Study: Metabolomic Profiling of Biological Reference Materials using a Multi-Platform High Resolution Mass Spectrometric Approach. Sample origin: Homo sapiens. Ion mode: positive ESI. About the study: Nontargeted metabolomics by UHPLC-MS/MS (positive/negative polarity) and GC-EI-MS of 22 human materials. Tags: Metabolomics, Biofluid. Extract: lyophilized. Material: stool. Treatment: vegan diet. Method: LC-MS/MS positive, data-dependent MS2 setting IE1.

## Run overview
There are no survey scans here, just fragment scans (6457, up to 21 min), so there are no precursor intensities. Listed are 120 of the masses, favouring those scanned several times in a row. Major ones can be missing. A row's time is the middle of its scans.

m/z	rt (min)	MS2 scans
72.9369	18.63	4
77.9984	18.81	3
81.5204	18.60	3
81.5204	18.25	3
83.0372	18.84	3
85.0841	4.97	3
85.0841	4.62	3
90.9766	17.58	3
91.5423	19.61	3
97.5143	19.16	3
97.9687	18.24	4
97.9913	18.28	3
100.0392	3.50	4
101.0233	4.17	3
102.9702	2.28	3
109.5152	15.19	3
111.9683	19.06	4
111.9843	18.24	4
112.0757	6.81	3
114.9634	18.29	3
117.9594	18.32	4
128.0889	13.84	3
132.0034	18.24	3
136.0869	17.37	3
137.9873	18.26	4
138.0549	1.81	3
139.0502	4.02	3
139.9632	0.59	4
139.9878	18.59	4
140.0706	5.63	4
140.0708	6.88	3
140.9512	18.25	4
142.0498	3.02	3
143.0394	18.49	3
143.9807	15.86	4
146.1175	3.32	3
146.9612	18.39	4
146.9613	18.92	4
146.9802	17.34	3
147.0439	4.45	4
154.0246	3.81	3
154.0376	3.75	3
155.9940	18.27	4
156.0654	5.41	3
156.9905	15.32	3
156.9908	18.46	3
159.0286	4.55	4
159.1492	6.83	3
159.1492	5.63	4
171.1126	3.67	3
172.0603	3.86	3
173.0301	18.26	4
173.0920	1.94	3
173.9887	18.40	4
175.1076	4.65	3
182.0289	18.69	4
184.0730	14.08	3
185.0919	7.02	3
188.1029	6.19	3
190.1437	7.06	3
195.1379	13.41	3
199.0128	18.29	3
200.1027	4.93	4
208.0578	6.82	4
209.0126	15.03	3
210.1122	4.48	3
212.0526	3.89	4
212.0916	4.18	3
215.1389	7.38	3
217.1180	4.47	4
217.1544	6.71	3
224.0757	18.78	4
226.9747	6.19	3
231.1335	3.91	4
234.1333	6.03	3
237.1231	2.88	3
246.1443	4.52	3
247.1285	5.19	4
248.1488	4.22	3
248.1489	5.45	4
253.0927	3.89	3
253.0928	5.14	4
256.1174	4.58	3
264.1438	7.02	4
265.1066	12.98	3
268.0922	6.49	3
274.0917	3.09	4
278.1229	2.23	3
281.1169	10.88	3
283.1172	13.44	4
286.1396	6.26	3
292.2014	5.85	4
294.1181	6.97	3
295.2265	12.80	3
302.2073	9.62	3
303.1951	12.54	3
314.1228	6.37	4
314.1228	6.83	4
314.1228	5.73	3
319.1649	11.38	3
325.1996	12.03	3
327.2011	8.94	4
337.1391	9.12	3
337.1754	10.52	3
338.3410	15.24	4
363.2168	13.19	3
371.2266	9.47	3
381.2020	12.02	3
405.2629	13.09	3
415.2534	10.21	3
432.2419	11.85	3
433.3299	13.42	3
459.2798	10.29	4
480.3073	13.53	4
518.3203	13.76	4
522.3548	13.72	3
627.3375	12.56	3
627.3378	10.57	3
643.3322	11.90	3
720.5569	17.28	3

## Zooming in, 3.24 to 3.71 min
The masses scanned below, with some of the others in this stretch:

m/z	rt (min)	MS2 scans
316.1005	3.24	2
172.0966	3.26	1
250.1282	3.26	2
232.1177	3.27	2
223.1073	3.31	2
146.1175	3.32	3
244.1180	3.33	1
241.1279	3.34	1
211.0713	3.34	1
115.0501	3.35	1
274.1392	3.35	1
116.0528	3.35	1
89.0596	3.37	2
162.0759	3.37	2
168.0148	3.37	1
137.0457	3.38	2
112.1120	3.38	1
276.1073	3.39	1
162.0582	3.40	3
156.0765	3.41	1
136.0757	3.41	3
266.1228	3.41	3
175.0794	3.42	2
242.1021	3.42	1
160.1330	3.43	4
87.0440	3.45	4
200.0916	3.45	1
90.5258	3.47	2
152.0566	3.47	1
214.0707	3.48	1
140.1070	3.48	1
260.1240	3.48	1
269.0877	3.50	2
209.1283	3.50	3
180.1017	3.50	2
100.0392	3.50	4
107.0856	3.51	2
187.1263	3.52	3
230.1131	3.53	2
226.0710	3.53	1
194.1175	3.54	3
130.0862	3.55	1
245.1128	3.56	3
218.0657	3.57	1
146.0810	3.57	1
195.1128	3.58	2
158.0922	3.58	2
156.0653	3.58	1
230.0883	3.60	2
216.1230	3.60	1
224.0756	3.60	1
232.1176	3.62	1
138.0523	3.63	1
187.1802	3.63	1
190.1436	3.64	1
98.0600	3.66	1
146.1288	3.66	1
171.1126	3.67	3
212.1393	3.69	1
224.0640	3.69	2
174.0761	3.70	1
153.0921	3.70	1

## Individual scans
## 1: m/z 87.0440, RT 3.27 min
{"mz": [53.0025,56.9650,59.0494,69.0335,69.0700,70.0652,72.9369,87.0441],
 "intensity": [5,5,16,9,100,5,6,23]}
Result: The ion is C4H7O2+. This scan alone may not settle the call.

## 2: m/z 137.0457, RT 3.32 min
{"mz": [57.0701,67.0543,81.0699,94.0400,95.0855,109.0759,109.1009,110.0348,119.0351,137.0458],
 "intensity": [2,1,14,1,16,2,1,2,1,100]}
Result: Ion C5H5N4O+, likely [M+H]+ of C5H4N4O; structure open.

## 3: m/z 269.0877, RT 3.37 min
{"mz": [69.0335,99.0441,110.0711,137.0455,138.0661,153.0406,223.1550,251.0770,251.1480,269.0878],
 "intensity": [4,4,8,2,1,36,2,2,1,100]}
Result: Ion C10H13N4O5+, likely [M+H]+ of C10H12N4O5; structure open. (p = 0.90).
Annotated peaks:
  69.0335 = C4H5O+
  99.0441 = C5H7O2+
  110.0711 = C5H8N3+
  137.0455 = C5H5N4O+
  138.0661 = C6H8N3O+
  153.0406 = C5H5N4O2+
  251.0770 = C10H11N4O4+ (H2O lost)
  269.0878 = precursor

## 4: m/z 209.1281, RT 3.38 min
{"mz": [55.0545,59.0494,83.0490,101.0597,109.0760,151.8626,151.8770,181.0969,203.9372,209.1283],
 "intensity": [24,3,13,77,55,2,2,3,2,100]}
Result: Tentative composition C11H17N2O2+. (p = 0.82).
Annotated peaks:
  55.0545 = C4H7+
  83.0490 = C5H7O+
  101.0597 = C5H9O2+
  109.0760 = C6H9N2+
  209.1283 = precursor

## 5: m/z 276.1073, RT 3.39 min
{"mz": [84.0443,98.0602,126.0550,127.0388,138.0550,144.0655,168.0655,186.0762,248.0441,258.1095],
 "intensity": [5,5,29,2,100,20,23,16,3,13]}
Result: The ion is C11H18NO7+. (p = 1.00). Class: Organooxygen compounds.
Annotated peaks:
  84.0443 = C4H6NO+
  98.0602 = C5H8NO+
  126.0550 = C6H8NO2+
  138.0550 = C7H8NO2+
  144.0655 = C6H10NO3+
  168.0655 = C8H10NO3+
  186.0762 = C8H12NO4+ (C3H6O3 lost)

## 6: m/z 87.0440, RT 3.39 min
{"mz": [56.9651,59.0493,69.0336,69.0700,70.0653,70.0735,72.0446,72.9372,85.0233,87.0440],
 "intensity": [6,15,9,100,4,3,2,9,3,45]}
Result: The ion is C4H7O2+. This scan alone may not settle the call.

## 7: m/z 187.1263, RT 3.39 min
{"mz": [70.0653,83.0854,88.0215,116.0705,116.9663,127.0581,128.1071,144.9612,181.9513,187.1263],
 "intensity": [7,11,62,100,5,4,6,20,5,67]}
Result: Tentative composition C9H19N2S+. This scan alone may not settle the call.

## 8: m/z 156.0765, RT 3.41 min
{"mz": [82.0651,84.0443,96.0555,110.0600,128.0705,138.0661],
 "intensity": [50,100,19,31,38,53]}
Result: Ion C6H10N3O2+, likely [M+H]+ of C6H9N3O2; structure open. (p = 0.71).
Annotated peaks:
  82.0651 = C5H8N+ (CH2N2O2 lost)
  84.0443 = C4H6NO+ (C2H4N2O lost)
  96.0555 = C4H6N3+ (C2H4O2 lost)
  138.0661 = C6H8N3O+ (H2O lost)

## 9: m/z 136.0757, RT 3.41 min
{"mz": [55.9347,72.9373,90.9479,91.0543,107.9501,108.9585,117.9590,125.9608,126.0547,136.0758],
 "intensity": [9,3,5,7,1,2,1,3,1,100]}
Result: Tentative composition C8H10NO+.

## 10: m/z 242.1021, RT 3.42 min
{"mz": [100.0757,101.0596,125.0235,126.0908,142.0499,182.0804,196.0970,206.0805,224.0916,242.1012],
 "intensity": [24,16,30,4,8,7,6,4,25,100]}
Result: Ion C11H16NO5+, likely [M+H]+ of C11H15NO5; structure open. (p = 0.94).
Annotated peaks:
  100.0757 = C5H10NO+
  101.0596 = C5H9O2+
  125.0235 = C6H5O3+
  126.0908 = C7H12NO+
  142.0499 = C6H8NO3+
  182.0804 = C9H12NO3+ (C2H4O2 lost)
  196.0970 = C10H14NO3+ (CH2O2 lost)
  206.0805 = C11H12NO3+ (2 H2O lost)
  224.0916 = C11H14NO4+ (H2O lost)
  242.1012 = precursor

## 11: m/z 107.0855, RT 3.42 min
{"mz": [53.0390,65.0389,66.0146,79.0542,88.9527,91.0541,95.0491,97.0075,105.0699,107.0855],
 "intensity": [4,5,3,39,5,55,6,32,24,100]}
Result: The ion is C8H11+. (p = 1.00).
Annotated peaks:
  53.0390 = C4H5+ (C4H6 lost)
  65.0389 = C5H5+ (C3H6 lost)
  79.0542 = C6H7+ (C2H4 lost)
  91.0541 = C7H7+ (CH4 lost)
  107.0855 = precursor
Structure candidates for C8H12O [M+H-H2O]+, most likely first:
  2,5-dimethylcyclohexa-2,4-dien-1-ol, CC1=CC=C(C)C(O)C1, p=7%
  1,5-dimethylcyclohexa-2,4-dien-1-ol, CC1=CC=CC(C)(O)C1, p=6%
  1,4-dimethylcyclohexa-2,4-dien-1-ol, CC1=CCC(C)(O)C=C1, p=5%
  not listed, p=82%

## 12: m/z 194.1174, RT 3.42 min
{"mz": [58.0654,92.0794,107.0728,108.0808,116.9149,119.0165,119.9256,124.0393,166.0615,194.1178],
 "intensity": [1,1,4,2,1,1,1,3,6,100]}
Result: The ion is C11H16NO2+. (p = 0.98).
Annotated peaks:
  58.0654 = C3H8N+
  107.0728 = C7H9N+•
  108.0808 = C7H10N+ (C4H6O2 lost)
  124.0393 = C6H6NO2+ (C5H10 lost)
  194.1178 = precursor

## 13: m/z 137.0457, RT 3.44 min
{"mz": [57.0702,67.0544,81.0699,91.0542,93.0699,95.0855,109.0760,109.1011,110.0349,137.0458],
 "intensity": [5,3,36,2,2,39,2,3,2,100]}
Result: Ion C5H5N4O+, likely [M+H]+ of C5H4N4O; structure open.

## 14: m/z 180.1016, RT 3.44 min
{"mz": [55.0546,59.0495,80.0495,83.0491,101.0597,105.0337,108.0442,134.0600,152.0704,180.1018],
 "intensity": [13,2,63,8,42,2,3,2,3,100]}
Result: The ion is C10H14NO2+. (p = 1.00).
Annotated peaks:
  55.0546 = C4H7+
  80.0495 = C5H6N+
  83.0491 = C5H7O+ (C5H7NO lost)
  101.0597 = C5H9O2+ (C5H5N lost)
  108.0442 = C6H6NO+ (C4H8O lost)
  152.0704 = C8H10NO2+ (C2H4 lost)
  180.1018 = precursor
Structure candidates for C10H14NO2 [M]+, most likely first:
  carboxybutylpyridinium, O=C(O)CCCC[n+]1ccccc1, p=15%
  not listed, p=85%

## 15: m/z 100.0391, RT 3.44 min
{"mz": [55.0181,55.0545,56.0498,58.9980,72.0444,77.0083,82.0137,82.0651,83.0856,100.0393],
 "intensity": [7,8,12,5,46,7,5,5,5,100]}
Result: The ion is C4H6NO2+. This scan alone may not settle the call. (p = 0.98).
Annotated peaks:
  55.0181 = C3H3O+ (CH3NO lost)
  56.0498 = C3H6N+ (CO2 lost)
  72.0444 = C3H6NO+ (CO lost)
  100.0393 = precursor
Structure candidates for C4H5NO2 [M+H]+, most likely first:
  Succinimide, O=C1CCC(=O)N1, p=10%
  not listed, p=90%

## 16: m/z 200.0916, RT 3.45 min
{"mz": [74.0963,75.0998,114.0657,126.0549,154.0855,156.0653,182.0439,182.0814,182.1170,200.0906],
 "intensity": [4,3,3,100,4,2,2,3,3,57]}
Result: Ion C9H14NO4+, likely [M+H]+ of C9H13NO4; structure open. (p = 0.71).
Annotated peaks:
  126.0549 = C6H8NO2+ (C3H6O2 lost)
  154.0855 = C8H12NO2+ (CH2O2 lost)
  200.0906 = precursor

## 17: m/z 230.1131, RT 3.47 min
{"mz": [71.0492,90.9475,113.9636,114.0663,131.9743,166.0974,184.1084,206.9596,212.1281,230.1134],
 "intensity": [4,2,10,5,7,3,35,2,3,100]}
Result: Tentative composition C9H16N3O4+. (p = 0.51).
Annotated peaks:
  71.0492 = C4H7O+
  114.0663 = C4H8N3O+
  166.0974 = C8H12N3O+ (CH2O2 + H2O lost)
  184.1084 = C8H14N3O2+ (CH2O2 lost)
  230.1134 = precursor

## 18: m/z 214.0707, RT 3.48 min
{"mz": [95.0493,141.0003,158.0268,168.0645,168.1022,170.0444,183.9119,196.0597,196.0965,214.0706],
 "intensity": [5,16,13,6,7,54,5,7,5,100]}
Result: The ion is C9H12NO5+. (p = 0.98).
Annotated peaks:
  95.0493 = C6H7O+
  168.0645 = C8H10NO3+ (CH2O2 lost)
  170.0444 = C7H8NO4+ (C2H4O lost)
  196.0597 = C9H10NO4+ (H2O lost)
  214.0706 = precursor

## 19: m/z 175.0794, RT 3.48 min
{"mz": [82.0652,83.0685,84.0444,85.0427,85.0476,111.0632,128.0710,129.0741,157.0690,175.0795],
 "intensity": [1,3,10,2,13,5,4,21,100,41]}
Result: The ion is C7H12NO4+. The selected precursor is its M+1 isotope peak.

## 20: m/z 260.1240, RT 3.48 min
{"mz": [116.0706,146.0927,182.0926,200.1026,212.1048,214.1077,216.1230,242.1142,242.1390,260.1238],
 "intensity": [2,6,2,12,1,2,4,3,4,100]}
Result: Ion C10H18N3O5+, likely [M+H]+ of C10H17N3O5; structure open. (p = 0.77).
Annotated peaks:
  116.0706 = C5H10NO2+
  146.0927 = C5H12N3O2+
  182.0926 = C8H12N3O2+ (C2H6O3 lost)
  200.1026 = C8H14N3O3+ (C2H4O2 lost)
  242.1142 = C10H16N3O4+ (H2O lost)
  260.1238 = precursor

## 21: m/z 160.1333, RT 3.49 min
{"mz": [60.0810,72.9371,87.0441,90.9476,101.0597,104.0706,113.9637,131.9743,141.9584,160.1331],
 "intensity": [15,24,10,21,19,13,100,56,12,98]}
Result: Tentative composition C8H18NO2+.

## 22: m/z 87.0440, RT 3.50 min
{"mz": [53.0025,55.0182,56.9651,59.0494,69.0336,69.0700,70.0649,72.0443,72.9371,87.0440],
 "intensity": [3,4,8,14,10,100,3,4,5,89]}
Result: The ion is C4H7O2+. This scan alone may not settle the call.

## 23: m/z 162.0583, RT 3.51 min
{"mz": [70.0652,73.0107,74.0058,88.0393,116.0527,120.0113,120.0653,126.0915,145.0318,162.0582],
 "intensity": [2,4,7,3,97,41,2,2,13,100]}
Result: [M+H]+ of C6H11NO2S; best candidate, uncertain: S-allyl-L-cysteine, C=CCSCC(N)C(=O)O. (p = 0.58). Class: Carboxylic acids and derivatives.
Annotated peaks:
  73.0107 = C3H5S+ (C3H7NO2 lost)
  74.0058 = C2H4NS+ (C4H8O2 lost)
  116.0527 = C5H10NS+ (CH2O2 lost)
  120.0113 = C3H6NO2S+ (C3H6 lost)
  145.0318 = C6H9O2S+ (NH3 lost)
  162.0582 = precursor
Structure candidates for C6H11NO2S [M+H]+, most likely first:
  S-allyl-L-cysteine, C=CCSCC(N)C(=O)O, p=58%
  6-methylthiomorpholine-3-carboxylic acid, CC1CNC(C(=O)O)CS1, p=5%
  5-methylthiomorpholine-3-carboxylic acid, CC1CSCC(C(=O)O)N1, p=3%
  not listed, p=34%

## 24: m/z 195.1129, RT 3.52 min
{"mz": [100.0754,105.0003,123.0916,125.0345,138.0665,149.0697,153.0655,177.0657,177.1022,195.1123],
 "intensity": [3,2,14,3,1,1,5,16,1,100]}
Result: The ion is C10H15N2O2+. (p = 0.99).
Annotated peaks:
  100.0754 = C5H10NO+ (C5H5NO lost)
  123.0916 = C7H11N2+ (C3H4O2 lost)
  125.0345 = C5H5N2O2+ (C5H10 lost)
  153.0655 = C7H9N2O2+ (C3H6 lost)
  177.1022 = C10H13N2O+ (H2O lost)
  195.1123 = precursor

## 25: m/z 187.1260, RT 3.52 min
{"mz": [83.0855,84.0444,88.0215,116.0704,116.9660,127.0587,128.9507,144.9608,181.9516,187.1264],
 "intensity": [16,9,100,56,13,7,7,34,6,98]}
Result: Tentative composition C9H19N2S+. This spectrum alone may not be enough to confirm it. (p = 0.76).
Annotated peaks:
  83.0855 = C6H11+
  88.0215 = C3H6NS+ (C6H13N lost)
  187.1264 = precursor
Structure candidates for C9H18N2S [M+H]+, most likely first:
  3-cyclohexyl-1,1-dimethylthiourea, CN(C)C(=S)NC1CCCCC1, p=51%
  not listed, p=49%

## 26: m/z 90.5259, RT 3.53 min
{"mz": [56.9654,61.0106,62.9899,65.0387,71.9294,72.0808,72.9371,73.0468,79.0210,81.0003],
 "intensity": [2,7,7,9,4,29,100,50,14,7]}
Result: No formula scored well. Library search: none.

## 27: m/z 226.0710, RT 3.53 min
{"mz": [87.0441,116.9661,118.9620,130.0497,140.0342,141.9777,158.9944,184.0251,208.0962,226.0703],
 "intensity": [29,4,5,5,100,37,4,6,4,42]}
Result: Ion C10H12NO5+, likely [M+H]+ of C10H11NO5; structure open. (p = 0.87).
Annotated peaks:
  87.0441 = C4H7O2+
  130.0497 = C5H8NO3+ (C5H4O2 lost)
  140.0342 = C6H6NO3+ (C4H6O2 lost)
  141.9777 = C4NO5+ (C6H12 lost)
  226.0703 = precursor

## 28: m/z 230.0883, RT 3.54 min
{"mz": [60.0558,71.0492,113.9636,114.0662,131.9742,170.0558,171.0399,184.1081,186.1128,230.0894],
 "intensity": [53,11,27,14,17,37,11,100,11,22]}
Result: Fragments with one fitting formula: 171.0399 C6H7N2O4+, 170.0558 C6H8N3O3+, 114.0662 C4H8N3O+, 71.0492 C4H7O+. No formula scored well. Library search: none.

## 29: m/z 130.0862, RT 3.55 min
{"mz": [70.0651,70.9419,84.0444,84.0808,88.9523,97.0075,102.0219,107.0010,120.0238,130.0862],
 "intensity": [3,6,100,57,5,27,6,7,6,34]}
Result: The ion is C6H12NO2+. (p = 1.00). Class: Carboxylic acids and derivatives.
Annotated peaks:
  84.0444 = C4H6NO+ (C2H6O lost)
  84.0808 = C5H10N+ (CH2O2 lost)
  130.0862 = precursor

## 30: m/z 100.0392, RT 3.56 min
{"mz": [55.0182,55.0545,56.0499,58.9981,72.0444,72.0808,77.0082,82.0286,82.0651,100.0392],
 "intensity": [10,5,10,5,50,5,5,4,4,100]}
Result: Ion C4H6NO2+, likely [M+H]+ of C4H5NO2; structure open. (p = 0.95).
Annotated peaks:
  55.0182 = C3H3O+ (CH3NO lost)
  56.0499 = C3H6N+ (CO2 lost)
  72.0444 = C3H6NO+ (CO lost)
  82.0286 = C4H4NO+ (H2O lost)
  100.0392 = precursor
Structure candidates for C4H5NO2 [M+H]+, most likely first:
  Succinimide, O=C1CCC(=O)N1, p=36%
  5-iminooxolan-2-one, N=C1CCC(=O)O1, p=12%
  not listed, p=52%

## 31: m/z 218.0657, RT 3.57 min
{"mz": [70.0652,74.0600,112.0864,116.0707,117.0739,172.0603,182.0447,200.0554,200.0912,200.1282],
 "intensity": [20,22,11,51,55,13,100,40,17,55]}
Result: Ion C8H12NO6+, likely [M+H]+ of C8H11NO6; structure open. (p = 0.74).
Annotated peaks:
  70.0652 = C4H8N+
  74.0600 = C3H8NO+
  116.0707 = C5H10NO2+
  172.0603 = C7H10NO4+ (CH2O2 lost)
  182.0447 = C8H8NO4+ (2 H2O lost)
  200.0554 = C8H10NO5+ (H2O lost)

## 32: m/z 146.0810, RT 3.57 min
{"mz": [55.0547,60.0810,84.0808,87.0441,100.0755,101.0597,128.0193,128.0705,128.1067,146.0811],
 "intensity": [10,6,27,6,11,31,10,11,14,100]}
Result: The ion is C6H12NO3+. (p = 1.00).
Annotated peaks:
  55.0547 = C4H7+ (C2H5NO3 lost)
  60.0810 = C3H10N+ (C3H2O3 lost)
  84.0808 = C5H10N+ (CH2O3 lost)
  87.0441 = C4H7O2+ (C2H5NO lost)
  100.0755 = C5H10NO+ (CH2O2 lost)
  101.0597 = C5H9O2+ (CH3NO lost)
  128.0705 = C6H10NO2+ (H2O lost)
  146.0811 = precursor

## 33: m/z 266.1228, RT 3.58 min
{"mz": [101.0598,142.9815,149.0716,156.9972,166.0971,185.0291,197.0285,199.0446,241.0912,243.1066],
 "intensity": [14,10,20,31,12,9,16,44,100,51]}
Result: Fragments with one fitting formula: 166.0971 C8H12N3O+, 101.0598 C5H9O2+. No formula scored well. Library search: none.

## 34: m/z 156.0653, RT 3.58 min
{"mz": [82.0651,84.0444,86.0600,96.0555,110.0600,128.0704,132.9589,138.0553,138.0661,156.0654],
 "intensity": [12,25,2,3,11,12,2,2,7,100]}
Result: The ion is C7H10NO3+. (p = 1.00).
Annotated peaks:
  82.0651 = C5H8N+ (C2H2O3 lost)
  84.0444 = C4H6NO+ (C3H4O2 lost)
  86.0600 = C4H8NO+ (C3H2O2 lost)
  110.0600 = C6H8NO+ (CH2O2 lost)
  128.0704 = C6H10NO2+ (CO lost)
  138.0553 = C7H8NO2+ (H2O lost)
  156.0654 = precursor

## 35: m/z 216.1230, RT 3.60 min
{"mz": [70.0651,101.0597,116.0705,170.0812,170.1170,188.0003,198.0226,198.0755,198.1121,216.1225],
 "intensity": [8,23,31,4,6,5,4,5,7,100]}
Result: Ion C10H18NO4+, likely [M+H]+ of C10H17NO4; structure open. (p = 0.89). Class: Carboxylic acids and derivatives.
Annotated peaks:
  70.0651 = C4H8N+
  101.0597 = C5H9O2+
  116.0705 = C5H10NO2+
  170.0812 = C8H12NO3+ (C2H6O lost)
  170.1170 = C9H16NO2+ (CH2O2 lost)
  198.1121 = C10H16NO3+ (H2O lost)
  216.1225 = precursor

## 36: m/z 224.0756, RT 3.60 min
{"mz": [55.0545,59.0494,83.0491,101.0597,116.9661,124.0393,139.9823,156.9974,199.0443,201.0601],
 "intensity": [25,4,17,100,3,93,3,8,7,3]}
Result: Fragments with one fitting formula: 124.0393 C6H6NO2+, 83.0491 C5H7O+, 55.0545 C4H7+. No formula scored well. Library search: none.

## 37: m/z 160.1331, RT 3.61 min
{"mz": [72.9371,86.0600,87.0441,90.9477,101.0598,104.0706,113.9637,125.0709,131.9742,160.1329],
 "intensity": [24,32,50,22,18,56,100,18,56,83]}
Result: The ion is C8H18NO2+.

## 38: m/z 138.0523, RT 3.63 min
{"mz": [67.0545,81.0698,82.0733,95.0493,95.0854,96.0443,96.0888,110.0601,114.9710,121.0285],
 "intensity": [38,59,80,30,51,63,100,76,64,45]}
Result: Fragments with one fitting formula: 96.0443 C5H6NO+, 67.0545 C5H7+. No formula scored well. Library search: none.

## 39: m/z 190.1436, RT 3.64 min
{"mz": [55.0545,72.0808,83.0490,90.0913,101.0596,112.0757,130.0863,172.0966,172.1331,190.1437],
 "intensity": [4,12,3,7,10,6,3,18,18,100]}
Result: The ion is C9H20NO3+. (p = 1.00).
Annotated peaks:
  55.0545 = C4H7+
  72.0808 = C4H10N+
  83.0490 = C5H7O+
  90.0913 = C4H12NO+
  101.0596 = C5H9O2+ (C4H11NO lost)
  112.0757 = C6H10NO+
  130.0863 = C6H12NO2+ (C3H8O lost)
  172.1331 = C9H18NO2+ (H2O lost)
  190.1437 = precursor

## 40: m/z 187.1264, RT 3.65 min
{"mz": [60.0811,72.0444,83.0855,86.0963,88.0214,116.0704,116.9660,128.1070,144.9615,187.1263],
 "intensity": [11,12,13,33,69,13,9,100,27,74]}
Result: Fragments with one fitting formula: 86.0963 C5H12N+, 83.0855 C6H11+, 60.0811 C3H10N+. Often a marker: 86.0963 (leucine or isoleucine immonium); isomers are possible. No formula scored well. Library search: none.

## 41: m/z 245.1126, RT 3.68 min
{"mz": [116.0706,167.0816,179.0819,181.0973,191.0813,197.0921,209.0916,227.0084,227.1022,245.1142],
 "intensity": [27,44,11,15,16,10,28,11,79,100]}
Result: The ion is C10H17N2O5+. (p = 0.99).
Annotated peaks:
  116.0706 = C5H10NO2+
  167.0816 = C8H11N2O2+ (C2H6O3 lost)
  179.0819 = C9H11N2O2+
  181.0973 = C9H13N2O2+ (CH2O2 + H2O lost)
  191.0813 = C10H11N2O2+ (3 H2O lost)
  197.0921 = C9H13N2O3+ (CH4O2 lost)
  209.0916 = C10H13N2O3+ (2 H2O lost)
  227.1022 = C10H15N2O4+ (H2O lost)
  245.1142 = precursor
Structure candidates for C10H16N2O5 [M+H]+, most likely first:
  Glu-Pro, NC(CCC(=O)O)C(=O)N1CCCC1C(=O)O, p=24%
  not listed, p=76%

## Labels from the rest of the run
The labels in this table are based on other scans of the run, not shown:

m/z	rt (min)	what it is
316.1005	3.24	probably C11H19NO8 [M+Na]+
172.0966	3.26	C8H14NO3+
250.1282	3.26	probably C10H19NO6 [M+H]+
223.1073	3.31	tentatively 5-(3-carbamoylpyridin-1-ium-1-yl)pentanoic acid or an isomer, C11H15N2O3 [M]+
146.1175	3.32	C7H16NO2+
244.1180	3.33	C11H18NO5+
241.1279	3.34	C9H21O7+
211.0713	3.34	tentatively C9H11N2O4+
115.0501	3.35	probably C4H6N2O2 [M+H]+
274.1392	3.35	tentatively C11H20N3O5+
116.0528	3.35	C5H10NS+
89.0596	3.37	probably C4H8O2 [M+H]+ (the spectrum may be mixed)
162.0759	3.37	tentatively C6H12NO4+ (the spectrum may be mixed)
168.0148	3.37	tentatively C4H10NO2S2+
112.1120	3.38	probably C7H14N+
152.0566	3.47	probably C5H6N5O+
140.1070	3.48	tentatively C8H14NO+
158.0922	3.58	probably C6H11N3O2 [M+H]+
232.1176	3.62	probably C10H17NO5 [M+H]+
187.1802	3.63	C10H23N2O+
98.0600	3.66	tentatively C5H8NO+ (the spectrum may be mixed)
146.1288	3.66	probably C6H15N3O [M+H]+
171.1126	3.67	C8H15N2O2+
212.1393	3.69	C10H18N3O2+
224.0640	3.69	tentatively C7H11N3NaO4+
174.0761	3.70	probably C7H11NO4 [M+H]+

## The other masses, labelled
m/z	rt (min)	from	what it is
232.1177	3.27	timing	probably [M+H-H2O]+ of the molecule that gives 250.1282 (C10H19NO6)
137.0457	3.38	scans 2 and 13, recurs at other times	probably C5H4N4O [M+H]+ (perhaps background, or a peak's tail)
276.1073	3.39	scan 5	C11H18NO7+
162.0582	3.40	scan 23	tentatively S-allyl-L-cysteine, C6H11NO2S [M+H]+
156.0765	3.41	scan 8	probably C6H9N3O2 [M+H]+
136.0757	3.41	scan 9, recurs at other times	tentatively C8H10NO+ (perhaps background, or a peak's tail)
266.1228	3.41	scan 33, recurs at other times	not assigned (perhaps background, or a peak's tail)
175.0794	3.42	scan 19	perhaps an isotope peak of C7H12NO4+
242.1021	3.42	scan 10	probably C11H15NO5 [M+H]+
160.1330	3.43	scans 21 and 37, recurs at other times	tentatively C8H18NO2+ (perhaps background, or a peak's tail)
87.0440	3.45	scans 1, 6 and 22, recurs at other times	probably C4H7O2+ (perhaps background, or a peak's tail)
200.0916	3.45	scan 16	probably C9H13NO4 [M+H]+
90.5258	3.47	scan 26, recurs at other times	not assigned (perhaps background, or a peak's tail)
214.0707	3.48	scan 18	C9H12NO5+
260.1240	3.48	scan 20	probably C10H17N3O5 [M+H]+
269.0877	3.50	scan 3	probably C10H12N4O5 [M+H]+
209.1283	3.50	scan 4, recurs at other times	tentatively C11H17N2O2+ (perhaps background, or a peak's tail)
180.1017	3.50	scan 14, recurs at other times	C10H14NO2+ (perhaps background, or a peak's tail)
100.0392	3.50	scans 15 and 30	probably C4H5NO2 [M+H]+
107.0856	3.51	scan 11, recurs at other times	C8H11+ (perhaps background, or a peak's tail)
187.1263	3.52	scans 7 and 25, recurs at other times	tentatively C9H19N2S+ (perhaps background, or a peak's tail)
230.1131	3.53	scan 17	tentatively C9H16N3O4+
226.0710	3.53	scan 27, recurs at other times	probably C10H11NO5 [M+H]+ (perhaps background, or a peak's tail)
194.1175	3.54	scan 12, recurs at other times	C11H16NO2+ (perhaps background, or a peak's tail)
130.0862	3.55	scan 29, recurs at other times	C6H12NO2+ (perhaps background, or a peak's tail)
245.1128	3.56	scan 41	C10H17N2O5+
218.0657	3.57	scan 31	probably C8H11NO6 [M+H]+
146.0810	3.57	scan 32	C6H12NO3+
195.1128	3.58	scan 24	C10H15N2O2+
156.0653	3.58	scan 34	C7H10NO3+
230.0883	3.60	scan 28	not assigned
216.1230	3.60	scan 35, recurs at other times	probably C10H17NO4 [M+H]+ (perhaps background, or a peak's tail)
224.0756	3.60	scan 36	not assigned
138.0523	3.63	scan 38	not assigned
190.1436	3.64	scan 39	C9H20NO3+
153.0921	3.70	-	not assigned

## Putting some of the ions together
- At 3.26 min, 2 masses probably come from one molecule, C10H19NO6: 250.1282 [M+H]+ and 232.1177 [M+H-H2O]+.